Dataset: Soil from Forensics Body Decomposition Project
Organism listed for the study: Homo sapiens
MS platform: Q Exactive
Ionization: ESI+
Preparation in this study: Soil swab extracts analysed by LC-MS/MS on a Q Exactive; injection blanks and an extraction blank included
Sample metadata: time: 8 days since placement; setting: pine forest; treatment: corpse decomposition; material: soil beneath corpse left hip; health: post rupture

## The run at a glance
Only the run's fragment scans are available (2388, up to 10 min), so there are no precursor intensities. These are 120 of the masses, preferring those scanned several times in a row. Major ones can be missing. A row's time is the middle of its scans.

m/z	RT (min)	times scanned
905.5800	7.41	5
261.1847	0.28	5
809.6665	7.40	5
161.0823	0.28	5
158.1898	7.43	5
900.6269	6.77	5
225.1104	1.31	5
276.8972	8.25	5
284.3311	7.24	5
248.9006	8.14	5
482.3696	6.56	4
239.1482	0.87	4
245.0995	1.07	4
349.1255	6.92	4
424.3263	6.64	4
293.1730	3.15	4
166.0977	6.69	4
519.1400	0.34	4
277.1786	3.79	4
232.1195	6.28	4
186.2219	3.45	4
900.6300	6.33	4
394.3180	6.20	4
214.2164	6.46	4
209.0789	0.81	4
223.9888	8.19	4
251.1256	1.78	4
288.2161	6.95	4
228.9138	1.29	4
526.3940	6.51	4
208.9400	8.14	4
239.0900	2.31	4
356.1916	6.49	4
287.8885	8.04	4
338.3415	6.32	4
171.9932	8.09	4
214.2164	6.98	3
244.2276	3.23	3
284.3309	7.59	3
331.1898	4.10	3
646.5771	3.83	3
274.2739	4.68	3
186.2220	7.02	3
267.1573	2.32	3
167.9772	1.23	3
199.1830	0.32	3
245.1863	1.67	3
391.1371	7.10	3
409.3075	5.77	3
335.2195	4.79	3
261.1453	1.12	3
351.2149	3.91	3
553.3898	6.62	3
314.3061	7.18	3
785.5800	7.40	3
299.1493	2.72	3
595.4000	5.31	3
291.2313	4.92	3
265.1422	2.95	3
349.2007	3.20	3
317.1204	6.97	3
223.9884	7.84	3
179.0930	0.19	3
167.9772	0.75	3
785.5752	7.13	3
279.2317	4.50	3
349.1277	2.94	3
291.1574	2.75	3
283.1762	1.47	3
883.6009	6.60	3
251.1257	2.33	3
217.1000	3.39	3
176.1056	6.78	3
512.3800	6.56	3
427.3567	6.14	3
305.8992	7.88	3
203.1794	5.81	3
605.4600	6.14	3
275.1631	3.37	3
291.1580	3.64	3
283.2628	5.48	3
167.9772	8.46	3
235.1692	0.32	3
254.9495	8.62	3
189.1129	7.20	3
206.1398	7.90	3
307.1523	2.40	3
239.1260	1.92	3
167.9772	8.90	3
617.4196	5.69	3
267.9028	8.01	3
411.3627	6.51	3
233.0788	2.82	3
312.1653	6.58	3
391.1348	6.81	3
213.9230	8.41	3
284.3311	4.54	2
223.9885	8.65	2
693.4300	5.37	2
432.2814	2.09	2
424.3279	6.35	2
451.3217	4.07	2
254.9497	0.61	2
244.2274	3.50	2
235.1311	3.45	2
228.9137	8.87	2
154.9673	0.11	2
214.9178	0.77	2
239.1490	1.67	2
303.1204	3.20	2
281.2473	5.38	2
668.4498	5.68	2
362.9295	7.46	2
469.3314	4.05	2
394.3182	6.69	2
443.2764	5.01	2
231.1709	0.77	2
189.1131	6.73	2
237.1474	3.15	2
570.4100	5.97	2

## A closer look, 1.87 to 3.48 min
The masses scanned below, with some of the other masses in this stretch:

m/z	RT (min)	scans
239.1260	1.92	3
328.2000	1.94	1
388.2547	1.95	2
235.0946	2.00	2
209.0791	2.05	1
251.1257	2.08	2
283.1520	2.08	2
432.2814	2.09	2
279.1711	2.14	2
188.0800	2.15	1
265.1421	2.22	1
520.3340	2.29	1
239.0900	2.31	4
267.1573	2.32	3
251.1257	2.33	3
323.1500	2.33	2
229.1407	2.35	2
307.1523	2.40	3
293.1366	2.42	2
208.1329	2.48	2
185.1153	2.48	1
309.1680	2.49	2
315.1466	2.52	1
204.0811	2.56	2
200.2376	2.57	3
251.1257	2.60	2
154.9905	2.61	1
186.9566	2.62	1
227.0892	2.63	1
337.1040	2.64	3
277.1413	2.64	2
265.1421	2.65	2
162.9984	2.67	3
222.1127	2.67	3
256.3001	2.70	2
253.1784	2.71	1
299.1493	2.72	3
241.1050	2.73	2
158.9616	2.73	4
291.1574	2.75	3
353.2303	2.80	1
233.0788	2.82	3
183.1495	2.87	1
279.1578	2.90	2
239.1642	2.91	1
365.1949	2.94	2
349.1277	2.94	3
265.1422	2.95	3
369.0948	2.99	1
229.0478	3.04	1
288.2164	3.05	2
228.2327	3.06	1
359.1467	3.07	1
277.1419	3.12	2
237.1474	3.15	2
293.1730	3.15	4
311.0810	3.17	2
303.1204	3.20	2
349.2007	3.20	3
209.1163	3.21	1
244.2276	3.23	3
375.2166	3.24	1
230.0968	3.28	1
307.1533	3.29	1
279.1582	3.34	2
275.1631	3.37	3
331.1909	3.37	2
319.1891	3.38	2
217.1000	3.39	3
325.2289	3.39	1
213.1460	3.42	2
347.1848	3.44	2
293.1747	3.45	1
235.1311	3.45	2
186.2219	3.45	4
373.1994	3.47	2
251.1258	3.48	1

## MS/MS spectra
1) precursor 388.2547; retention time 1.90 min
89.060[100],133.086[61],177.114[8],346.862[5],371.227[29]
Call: Best structure, with high confidence: Octaethylene glycol, OCCOCCOCCOCCOCCOCCOCCOCCO (C16H34O9, [M+NH4]+).
Annotated peaks: 371.227 = C16H35O9+; 133.086 = C6H13O3+ (piece *CCOCCOCCO); 89.060 = C4H9O2+ (piece *CCOCCO)
Ranked candidates for C16H34O9 [M+NH4]+: Octaethylene glycol, OCCOCCOCCOCCOCCOCCOCCOCCO, p=0.90; not listed, p=0.10

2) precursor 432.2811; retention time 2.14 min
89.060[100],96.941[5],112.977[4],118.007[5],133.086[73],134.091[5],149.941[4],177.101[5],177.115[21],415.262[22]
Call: Ion formula C18H42NO10+; adduct and structure open.
Annotated peaks: 177.115 = C11H15NO+•; 133.086 = C6H13O3+; 89.060 = C4H9O2+

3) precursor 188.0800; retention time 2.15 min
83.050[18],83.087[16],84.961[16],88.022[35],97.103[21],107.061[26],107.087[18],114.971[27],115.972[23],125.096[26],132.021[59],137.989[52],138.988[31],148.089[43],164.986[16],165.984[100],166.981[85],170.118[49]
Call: Small ions: 125.096 C8H13O+, 107.061 C6H7N2+. No formula scored well. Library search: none.

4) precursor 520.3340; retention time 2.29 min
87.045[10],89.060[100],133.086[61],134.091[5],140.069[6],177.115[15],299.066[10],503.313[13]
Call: [M+NH4]+, C22H46O12, C(COCCOCCOCCOCCOCCOCCOCCOCCOCCO)OCCO, undecaethylene glycol [level 2].
Annotated peaks: 177.115 = C11H15NO+•; 133.086 = C6H13O3+ (piece *CCOCCOCCO); 89.060 = C4H9O2+ (piece *CCOCCO)

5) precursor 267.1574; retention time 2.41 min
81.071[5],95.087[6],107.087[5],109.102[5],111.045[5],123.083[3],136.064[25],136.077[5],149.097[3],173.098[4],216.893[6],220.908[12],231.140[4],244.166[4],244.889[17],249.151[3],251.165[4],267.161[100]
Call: Ion formula C15H23O4+; adduct and structure open. A better scan would help confirm this.

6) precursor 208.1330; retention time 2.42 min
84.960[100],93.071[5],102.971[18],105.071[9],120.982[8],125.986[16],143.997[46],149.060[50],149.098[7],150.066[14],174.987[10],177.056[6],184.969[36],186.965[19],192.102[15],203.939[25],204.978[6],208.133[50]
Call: Ion formula probably C12H18NO2+. Much of the strong signal is not assigned to this ion.

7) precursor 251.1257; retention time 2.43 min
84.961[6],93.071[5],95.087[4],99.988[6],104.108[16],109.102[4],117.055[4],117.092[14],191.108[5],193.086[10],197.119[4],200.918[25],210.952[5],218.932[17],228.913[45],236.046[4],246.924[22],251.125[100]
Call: Ion formula probably C12H20NaO4+. This ion alone may not settle the call.

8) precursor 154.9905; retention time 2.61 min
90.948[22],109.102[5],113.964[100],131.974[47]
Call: Reads as iron adduct ion (FeC4H7N2O+).

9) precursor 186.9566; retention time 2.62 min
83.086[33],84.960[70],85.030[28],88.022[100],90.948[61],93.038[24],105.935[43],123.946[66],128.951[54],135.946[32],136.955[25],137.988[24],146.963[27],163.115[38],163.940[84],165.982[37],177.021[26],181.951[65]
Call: Likely inorganic or metal-containing ion.

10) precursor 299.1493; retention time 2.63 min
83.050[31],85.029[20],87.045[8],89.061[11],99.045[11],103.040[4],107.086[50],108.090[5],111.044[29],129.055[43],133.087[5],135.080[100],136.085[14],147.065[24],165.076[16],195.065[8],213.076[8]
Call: Likely formula C15H22O6 ([M+H]+, ion C15H23O6+).
Annotated peaks: 213.076 = C10H13O5+; 195.065 = C10H11O4+; 165.076 = C6H13O5+; 147.065 = C6H11O4+; 135.080 = C9H11O+; 133.087 = C6H13O3+; 129.055 = C6H9O3+; 111.044 = C6H7O2+; 107.086 = C8H11+; 87.045 = C4H7O2+; 85.029 = C4H5O2+; 83.050 = C5H7O+
Ranked candidates for C15H22O6 [M+H]+: Cc1ccc(C2OCC(O)C(C(O)C(O)CO)O2)cc1C, p=0.17; Cc1ccc(C2OC(CO)C(O)C(C(O)CO)O2)cc1C, p=0.08; Cc1ccc(C2OCC(O)C(C(O)C(O)CO)O2)c(C)c1, p=0.06; not listed, p=0.69

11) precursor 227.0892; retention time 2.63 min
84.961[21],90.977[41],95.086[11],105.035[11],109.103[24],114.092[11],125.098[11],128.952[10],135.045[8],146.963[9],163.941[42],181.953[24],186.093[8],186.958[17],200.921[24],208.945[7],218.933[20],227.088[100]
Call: Small ions: 95.086 C7H11+. No formula scored well. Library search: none.

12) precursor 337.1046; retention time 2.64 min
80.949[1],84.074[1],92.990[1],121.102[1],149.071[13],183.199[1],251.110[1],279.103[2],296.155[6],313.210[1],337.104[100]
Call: Ion formula C15H22KO6+; adduct and structure open. This ion alone may not settle the call.

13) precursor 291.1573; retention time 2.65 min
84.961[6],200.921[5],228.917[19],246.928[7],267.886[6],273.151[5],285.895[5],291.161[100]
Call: Ion formula probably C17H23O4+. A better scan would help confirm this.

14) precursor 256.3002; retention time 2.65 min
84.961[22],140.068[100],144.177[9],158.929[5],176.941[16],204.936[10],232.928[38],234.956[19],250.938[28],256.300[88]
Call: Ion formula probably C17H38N+. This spectrum alone may not be enough to confirm it. Much of the strong signal is not assigned to this ion.

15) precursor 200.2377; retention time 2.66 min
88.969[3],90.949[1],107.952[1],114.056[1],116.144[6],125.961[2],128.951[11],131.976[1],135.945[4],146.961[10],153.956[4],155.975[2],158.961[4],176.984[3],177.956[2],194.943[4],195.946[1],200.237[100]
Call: Likely inorganic or metal-containing ion.

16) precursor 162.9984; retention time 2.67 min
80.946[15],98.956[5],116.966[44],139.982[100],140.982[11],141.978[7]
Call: Likely inorganic or metal-containing ion.

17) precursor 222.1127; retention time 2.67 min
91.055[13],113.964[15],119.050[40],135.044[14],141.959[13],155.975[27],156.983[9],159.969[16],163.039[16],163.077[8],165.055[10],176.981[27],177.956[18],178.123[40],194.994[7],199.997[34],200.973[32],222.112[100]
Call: Ion formula C12H16NO3+; adduct and structure open.

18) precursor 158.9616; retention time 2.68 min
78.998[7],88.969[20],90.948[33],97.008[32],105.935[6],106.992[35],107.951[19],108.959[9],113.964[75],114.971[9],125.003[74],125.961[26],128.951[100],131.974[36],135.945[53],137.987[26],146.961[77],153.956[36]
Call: Likely salt cluster ion.

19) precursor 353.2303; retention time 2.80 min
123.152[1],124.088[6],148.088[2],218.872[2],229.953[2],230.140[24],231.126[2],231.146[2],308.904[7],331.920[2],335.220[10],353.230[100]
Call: Ion formula probably C18H34NaO5+.

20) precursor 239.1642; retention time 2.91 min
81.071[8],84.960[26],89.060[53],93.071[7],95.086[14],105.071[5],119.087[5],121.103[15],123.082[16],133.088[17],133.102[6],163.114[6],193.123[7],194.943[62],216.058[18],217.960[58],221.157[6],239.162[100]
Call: Precursor loses C2H6O to 193.123. Small ions: 119.087 C9H11+, 95.086 C7H11+, 89.060 C4H9O2+. No formula scored well. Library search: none.

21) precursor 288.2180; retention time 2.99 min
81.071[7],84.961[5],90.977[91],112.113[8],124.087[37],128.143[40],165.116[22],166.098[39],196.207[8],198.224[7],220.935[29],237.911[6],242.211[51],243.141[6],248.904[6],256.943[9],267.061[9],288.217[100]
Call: Small ions: 128.143 C8H18N+, 124.087 C6H10N3+. No formula scored well. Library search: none.

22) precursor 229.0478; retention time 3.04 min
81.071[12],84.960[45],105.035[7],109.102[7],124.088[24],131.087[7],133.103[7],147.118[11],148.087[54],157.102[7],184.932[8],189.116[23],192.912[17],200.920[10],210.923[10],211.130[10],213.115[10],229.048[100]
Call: Small ions: 148.087 C8H10N3+. No formula scored well. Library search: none.

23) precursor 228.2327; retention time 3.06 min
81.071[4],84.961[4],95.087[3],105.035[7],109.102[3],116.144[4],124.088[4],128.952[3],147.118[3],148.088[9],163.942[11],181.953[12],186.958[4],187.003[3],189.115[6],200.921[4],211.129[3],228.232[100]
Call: Ion formula probably C14H30NO+. This spectrum alone may not be enough to confirm it.

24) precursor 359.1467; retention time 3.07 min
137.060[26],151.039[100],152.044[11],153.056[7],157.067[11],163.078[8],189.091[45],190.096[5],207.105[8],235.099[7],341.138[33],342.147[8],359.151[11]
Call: Ion formula probably C18H24NaO6+. This ion alone may not settle the call.
Annotated peaks: 359.151 = C18H24NaO6+ precursor; 341.138 = C18H22NaO5+; 189.091 = C12H13O2+; 151.039 = C8H7O3+; 137.060 = C8H9O2+

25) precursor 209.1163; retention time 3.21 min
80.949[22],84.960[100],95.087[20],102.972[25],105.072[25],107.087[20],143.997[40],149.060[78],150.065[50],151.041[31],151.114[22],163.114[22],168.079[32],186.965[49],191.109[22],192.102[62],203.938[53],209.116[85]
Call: No formula scored well. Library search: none.

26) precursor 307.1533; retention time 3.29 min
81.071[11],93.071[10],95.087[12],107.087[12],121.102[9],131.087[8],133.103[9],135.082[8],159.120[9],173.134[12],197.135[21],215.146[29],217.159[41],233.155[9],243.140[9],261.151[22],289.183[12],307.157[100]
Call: Small ions: 131.087 C10H11+, 81.071 C6H9+. No formula scored well. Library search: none.

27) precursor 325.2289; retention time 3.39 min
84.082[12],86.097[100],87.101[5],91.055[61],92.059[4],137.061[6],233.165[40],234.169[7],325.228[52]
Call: Likely Denatonium, CC[N+](CC)(CC(=O)Nc1c(C)cccc1C)Cc1ccccc1 (C21H29N2O, [M]+).
Annotated peaks: 325.228 = C21H29N2O+ precursor; 233.165 = C14H21N2O+; 91.055 = C7H7+ benzyl/tropylium; 86.097 = C5H12N+
Ranked candidates for C21H29N2O [M]+: Denatonium, CC[N+](CC)(CC(=O)Nc1c(C)cccc1C)Cc1ccccc1, p=0.89; not listed, p=0.11

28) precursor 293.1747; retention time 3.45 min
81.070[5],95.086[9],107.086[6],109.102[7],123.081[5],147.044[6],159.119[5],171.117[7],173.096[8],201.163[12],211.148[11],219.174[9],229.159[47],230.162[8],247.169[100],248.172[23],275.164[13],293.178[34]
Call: Level 3: related to the [M+H]+ ion of a known compound, CC(C(=O)O)=C1CCC2(C)CCC(O)C(C)C2C1=O, with +C2H2 (+26.0157 Da). That gives C17H24O4 ([M+H]+). Reads as C2H2 more (two carbons and a double bond). Treat the relationship as a lead only.
Annotated peaks: 293.178 = C17H25O4+ precursor; 275.164 = C17H23O3+; 247.169 = C16H23O2+; 229.159 = C16H21O+; 219.174 = C15H23O+; 211.148 = C16H19+; 201.163 = C15H21+; 173.096 = C12H13O+; 171.117 = C13H15+; 123.081 = C8H11O+; 109.102 = C8H13+; 107.086 = C8H11+; 95.086 = C7H11+; 81.070 = C6H9+

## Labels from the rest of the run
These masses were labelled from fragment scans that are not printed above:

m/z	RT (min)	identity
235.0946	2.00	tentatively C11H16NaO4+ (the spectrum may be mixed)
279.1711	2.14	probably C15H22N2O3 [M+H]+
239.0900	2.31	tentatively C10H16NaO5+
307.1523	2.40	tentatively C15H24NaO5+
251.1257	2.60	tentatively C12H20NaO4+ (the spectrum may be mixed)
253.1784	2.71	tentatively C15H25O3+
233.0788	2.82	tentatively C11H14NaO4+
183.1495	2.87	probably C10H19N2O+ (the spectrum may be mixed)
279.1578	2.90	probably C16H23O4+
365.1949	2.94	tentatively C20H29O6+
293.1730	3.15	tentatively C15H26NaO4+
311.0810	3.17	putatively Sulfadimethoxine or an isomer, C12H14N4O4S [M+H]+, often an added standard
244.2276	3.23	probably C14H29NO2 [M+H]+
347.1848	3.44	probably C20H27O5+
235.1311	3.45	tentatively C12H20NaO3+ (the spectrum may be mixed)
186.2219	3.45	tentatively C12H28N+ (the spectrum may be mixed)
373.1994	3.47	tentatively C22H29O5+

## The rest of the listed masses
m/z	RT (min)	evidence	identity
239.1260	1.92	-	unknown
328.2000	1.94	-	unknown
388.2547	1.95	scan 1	Octaethylene glycol, C16H34O9 [M+NH4]+, usually a lab contaminant
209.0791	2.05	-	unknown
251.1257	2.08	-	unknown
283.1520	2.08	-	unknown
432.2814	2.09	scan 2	C18H42NO10+
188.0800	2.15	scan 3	unknown
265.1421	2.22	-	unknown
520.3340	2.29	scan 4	putatively undecaethylene glycol, C22H46O12 [M+NH4]+, usually a lab contaminant
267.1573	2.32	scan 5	probably C15H23O4+
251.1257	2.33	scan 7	tentatively C12H20NaO4+
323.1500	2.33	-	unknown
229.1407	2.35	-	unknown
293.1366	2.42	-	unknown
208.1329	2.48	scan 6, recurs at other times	tentatively C12H18NO2+ (the spectrum may be mixed) (perhaps background, or a peak's tail)
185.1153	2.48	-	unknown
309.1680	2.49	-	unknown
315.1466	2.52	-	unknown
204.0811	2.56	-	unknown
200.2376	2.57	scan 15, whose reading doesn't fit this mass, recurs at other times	unknown (perhaps background, or a peak's tail)
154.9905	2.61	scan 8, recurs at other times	probably an iron adduct ion (perhaps background, or a peak's tail)
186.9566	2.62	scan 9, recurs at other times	probably an inorganic or metal-containing ion (perhaps background, or a peak's tail)
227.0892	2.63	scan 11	unknown
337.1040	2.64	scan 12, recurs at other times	probably C15H22KO6+ (perhaps background, or a peak's tail)
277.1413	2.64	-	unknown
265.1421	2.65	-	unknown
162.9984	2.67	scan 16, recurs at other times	probably an inorganic or metal-containing ion (perhaps background, or a peak's tail)
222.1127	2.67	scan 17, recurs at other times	probably C12H16NO3+ (perhaps background, or a peak's tail)
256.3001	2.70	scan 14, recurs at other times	tentatively C17H38N+ (the spectrum may be mixed) (perhaps background, or a peak's tail)
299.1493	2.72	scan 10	probably C15H22O6 [M+H]+
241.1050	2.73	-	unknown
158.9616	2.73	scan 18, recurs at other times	probably a salt cluster ion (perhaps background, or a peak's tail)
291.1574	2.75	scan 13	tentatively C17H23O4+
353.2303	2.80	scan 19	tentatively C18H34NaO5+
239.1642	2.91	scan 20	unknown
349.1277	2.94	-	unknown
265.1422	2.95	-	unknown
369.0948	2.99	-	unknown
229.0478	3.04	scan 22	unknown
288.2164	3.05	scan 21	unknown
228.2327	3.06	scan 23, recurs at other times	tentatively C14H30NO+ (perhaps background, or a peak's tail)
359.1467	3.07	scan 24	tentatively C18H24NaO6+
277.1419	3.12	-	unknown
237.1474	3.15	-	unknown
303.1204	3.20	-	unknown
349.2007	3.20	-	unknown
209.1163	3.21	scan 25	unknown
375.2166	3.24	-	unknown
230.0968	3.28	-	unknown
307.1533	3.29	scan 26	unknown
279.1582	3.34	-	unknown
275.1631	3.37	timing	probably [M+H-H2O]+ of the molecule that gives 293.1747 (C17H24O4)
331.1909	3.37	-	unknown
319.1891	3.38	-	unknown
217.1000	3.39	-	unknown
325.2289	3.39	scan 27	likely Denatonium, C21H29N2O [M]+, usually a lab contaminant
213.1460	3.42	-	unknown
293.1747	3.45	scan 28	probably C17H24O4 [M+H]+
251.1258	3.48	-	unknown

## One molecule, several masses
- At 3.45 min, 2 masses probably come from one molecule, C17H24O4: 293.1747 [M+H]+ and 275.1631 [M+H-H2O]+.